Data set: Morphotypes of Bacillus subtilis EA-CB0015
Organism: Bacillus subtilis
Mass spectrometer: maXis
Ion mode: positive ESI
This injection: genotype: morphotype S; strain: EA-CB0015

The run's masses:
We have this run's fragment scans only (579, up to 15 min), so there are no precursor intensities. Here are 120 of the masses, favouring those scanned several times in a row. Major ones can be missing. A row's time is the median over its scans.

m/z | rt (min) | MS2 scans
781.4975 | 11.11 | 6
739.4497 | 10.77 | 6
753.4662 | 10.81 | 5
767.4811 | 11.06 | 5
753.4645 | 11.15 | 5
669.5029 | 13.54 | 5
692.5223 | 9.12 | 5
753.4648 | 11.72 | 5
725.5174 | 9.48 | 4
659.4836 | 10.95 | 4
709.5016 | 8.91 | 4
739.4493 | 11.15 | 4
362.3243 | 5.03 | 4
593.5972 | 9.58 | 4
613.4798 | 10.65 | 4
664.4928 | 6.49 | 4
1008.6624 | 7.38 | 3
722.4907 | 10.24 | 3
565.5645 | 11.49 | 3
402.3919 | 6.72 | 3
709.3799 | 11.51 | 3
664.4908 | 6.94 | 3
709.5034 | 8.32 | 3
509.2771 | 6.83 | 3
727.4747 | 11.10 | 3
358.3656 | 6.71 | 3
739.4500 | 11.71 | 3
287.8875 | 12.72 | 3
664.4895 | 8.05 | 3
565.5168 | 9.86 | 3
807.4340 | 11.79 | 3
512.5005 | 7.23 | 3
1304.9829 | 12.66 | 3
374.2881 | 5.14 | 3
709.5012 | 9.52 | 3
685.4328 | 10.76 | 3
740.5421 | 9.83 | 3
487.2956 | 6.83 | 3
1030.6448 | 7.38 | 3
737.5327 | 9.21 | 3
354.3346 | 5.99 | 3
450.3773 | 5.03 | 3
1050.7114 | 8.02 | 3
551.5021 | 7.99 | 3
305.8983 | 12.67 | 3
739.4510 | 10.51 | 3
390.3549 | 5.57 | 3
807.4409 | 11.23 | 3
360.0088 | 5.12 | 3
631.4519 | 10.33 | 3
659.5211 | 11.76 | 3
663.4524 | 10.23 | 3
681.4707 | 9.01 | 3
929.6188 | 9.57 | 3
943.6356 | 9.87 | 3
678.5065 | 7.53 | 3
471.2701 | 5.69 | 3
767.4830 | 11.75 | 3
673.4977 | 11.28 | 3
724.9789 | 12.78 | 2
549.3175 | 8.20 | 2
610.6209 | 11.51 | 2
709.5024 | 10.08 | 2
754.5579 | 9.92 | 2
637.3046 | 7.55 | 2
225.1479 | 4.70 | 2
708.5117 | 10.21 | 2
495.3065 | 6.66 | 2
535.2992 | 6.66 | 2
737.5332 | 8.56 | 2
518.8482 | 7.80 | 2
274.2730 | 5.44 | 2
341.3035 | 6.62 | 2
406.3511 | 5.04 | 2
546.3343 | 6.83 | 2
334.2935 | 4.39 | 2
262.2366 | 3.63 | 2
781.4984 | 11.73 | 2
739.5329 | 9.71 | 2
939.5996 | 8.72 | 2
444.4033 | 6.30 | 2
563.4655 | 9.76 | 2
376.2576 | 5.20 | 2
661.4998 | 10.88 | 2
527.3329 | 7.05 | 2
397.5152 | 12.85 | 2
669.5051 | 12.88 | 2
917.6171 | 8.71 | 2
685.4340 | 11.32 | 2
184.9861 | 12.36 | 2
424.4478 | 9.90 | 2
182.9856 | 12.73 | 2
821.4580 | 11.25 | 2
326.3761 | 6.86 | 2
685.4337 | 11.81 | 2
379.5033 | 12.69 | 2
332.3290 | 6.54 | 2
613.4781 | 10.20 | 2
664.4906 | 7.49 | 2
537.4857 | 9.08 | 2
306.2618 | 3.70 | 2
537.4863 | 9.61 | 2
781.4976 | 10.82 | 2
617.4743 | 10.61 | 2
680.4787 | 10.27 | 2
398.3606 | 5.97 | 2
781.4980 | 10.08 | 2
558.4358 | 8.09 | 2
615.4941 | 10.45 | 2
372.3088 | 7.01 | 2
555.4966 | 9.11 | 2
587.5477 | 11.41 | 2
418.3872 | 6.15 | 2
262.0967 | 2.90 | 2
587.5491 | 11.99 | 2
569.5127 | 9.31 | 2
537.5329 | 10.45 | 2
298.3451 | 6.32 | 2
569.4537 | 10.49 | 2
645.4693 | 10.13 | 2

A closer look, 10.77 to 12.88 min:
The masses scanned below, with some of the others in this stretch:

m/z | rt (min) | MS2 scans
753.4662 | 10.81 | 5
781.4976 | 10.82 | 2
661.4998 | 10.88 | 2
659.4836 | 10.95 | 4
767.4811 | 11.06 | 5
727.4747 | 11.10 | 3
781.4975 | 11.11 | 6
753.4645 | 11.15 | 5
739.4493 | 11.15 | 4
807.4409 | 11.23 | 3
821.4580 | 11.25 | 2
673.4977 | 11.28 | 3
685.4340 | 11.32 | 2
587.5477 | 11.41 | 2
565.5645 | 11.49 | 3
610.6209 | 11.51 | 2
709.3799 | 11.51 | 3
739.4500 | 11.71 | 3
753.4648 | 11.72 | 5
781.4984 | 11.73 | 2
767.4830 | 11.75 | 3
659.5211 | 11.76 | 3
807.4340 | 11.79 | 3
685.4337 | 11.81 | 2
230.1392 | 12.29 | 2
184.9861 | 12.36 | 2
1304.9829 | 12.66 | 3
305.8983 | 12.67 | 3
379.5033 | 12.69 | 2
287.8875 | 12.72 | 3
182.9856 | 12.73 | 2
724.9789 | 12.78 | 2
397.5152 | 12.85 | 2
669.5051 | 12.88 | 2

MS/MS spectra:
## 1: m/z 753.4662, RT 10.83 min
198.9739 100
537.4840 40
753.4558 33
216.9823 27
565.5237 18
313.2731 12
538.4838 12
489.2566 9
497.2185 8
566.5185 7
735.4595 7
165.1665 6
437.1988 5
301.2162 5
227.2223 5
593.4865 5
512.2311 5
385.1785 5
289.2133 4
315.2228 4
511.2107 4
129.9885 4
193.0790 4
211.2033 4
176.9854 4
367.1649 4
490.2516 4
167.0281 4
Ranked ion formulas (unconfirmed): C36H70N2O12P+ 0.12.

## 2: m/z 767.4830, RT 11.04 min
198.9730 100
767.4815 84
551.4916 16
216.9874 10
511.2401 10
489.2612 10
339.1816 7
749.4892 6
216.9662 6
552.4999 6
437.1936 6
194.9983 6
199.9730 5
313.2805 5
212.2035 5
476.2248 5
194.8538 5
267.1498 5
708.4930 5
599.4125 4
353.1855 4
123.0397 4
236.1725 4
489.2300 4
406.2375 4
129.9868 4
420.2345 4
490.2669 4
Best ion formula, uncertain: C40H73NaO10P+.

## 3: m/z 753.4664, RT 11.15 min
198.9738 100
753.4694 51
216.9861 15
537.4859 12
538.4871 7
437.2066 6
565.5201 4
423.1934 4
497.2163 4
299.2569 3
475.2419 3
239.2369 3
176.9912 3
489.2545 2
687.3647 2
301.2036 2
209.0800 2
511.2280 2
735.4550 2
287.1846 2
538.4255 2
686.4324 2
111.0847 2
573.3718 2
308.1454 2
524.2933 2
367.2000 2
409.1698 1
Ranked ion formulas (unconfirmed): C36H70N2O12P+ 0.09.

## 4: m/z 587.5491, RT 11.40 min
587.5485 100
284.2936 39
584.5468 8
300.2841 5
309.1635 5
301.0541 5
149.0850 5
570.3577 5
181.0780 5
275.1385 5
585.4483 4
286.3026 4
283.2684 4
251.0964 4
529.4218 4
Best ion formula, uncertain: C36H72N2NaO2+. This ion alone may not settle the call.

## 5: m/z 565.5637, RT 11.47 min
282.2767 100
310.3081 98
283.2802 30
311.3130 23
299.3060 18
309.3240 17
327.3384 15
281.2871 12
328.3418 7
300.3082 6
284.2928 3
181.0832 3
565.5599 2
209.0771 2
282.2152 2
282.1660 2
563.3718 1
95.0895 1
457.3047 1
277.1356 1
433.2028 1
Composition C36H73N2O2+; not identified further. This scan alone may not settle the call.

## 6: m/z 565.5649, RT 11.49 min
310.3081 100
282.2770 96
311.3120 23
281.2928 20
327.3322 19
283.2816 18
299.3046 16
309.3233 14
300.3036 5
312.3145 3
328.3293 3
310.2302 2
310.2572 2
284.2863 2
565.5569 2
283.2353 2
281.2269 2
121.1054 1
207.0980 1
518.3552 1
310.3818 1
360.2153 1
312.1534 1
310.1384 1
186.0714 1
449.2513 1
Composition C36H73N2O2+; not identified further. This scan alone may not settle the call.

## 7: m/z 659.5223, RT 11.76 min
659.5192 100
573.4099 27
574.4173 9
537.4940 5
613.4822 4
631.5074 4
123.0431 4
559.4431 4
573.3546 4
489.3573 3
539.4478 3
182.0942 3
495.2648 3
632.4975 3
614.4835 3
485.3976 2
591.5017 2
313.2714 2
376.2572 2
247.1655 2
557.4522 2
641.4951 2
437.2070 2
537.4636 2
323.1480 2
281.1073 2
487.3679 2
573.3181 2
Losses from the precursor: C2H6O to 613.4822.

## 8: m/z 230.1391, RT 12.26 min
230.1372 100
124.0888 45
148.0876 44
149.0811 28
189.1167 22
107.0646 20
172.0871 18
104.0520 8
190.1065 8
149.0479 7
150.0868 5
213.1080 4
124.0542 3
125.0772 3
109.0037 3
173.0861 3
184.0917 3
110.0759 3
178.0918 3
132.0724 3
Ranked ion formulas (unconfirmed): C11H20NO4+ 0.35.

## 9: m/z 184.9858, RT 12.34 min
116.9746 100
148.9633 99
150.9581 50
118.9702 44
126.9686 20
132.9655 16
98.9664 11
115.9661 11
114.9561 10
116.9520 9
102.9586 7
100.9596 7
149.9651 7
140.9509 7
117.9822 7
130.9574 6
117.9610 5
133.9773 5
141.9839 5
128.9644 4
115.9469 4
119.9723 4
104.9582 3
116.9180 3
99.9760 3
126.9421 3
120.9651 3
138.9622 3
Reads as inorganic or metal-containing ion. Confidence 0.80.

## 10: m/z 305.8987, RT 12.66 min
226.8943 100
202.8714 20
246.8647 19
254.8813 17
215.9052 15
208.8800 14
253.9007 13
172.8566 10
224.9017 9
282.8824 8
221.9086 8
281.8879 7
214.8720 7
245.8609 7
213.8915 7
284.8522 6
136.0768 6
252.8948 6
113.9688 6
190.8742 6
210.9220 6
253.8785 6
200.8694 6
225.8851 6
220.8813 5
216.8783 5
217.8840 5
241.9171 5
Reads as inorganic or metal-containing ion. This scan alone may not settle the call. Confidence 0.78.

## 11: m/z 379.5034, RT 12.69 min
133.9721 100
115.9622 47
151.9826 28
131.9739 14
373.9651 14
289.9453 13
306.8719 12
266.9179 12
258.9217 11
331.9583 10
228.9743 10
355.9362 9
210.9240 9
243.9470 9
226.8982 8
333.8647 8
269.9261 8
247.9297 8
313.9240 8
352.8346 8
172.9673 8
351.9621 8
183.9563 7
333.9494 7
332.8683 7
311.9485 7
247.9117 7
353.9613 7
Reads as inorganic or metal-containing ion. Confidence 0.80.

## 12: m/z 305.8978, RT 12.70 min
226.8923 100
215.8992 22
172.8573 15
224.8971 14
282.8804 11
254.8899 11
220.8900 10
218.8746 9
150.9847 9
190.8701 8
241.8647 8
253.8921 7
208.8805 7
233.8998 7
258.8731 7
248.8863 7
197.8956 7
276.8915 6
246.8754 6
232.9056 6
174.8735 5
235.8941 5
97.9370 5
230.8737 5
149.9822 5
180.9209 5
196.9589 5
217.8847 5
Reads as inorganic or metal-containing ion. This scan alone may not settle the call. Confidence 0.75.

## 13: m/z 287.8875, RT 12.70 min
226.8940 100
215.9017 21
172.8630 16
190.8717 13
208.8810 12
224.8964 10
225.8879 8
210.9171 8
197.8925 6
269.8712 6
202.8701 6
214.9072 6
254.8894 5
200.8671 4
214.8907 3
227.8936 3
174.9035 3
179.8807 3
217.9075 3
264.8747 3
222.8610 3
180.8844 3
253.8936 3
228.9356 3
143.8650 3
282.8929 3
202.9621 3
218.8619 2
Reads as inorganic or metal-containing ion. Confidence 0.80.

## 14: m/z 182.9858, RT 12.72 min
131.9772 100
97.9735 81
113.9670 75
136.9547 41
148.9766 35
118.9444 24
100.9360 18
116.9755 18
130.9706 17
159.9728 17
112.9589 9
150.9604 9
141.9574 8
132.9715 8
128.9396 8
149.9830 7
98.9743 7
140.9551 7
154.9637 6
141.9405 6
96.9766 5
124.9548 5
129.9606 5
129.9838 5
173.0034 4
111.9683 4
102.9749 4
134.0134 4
Reads as inorganic or metal-containing ion. Confidence 0.80.

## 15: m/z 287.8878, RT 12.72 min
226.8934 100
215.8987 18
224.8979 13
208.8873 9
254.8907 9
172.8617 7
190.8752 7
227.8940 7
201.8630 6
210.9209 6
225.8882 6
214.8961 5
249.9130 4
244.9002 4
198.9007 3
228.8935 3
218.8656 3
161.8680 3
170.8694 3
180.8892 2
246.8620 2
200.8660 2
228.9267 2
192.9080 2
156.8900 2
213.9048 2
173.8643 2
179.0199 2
Reads as inorganic or metal-containing ion. Confidence 0.80.

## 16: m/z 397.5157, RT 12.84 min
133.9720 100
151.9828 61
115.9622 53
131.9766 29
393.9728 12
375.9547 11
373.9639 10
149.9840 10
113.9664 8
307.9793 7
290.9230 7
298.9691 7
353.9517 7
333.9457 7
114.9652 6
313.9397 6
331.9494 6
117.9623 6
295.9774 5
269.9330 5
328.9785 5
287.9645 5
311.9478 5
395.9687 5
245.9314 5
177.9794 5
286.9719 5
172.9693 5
Reads as inorganic or metal-containing ion. Confidence 0.80.

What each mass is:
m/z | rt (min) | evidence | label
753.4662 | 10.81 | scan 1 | unassigned
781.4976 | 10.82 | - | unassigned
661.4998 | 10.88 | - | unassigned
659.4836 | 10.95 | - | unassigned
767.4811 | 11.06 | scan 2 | tentatively C40H73NaO10P+
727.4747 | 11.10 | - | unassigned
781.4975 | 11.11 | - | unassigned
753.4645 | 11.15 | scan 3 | unassigned
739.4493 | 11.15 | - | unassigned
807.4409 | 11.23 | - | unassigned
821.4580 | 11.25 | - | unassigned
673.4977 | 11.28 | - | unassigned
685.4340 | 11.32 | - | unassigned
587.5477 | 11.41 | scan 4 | tentatively C36H72N2NaO2+
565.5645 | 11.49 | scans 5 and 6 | probably C36H73N2O2+
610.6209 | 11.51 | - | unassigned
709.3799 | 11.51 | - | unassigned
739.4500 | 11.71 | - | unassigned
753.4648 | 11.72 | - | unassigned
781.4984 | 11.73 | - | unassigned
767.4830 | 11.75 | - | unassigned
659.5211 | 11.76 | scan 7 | unassigned
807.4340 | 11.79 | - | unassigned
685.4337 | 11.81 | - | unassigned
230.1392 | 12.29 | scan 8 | unassigned
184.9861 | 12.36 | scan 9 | probably an inorganic or metal-containing ion
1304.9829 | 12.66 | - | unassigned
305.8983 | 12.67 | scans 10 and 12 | probably an inorganic or metal-containing ion
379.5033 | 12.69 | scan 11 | probably an inorganic or metal-containing ion
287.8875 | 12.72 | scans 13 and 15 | probably an inorganic or metal-containing ion
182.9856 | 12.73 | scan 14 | probably an inorganic or metal-containing ion
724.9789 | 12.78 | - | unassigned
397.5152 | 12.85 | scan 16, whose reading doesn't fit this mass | unassigned
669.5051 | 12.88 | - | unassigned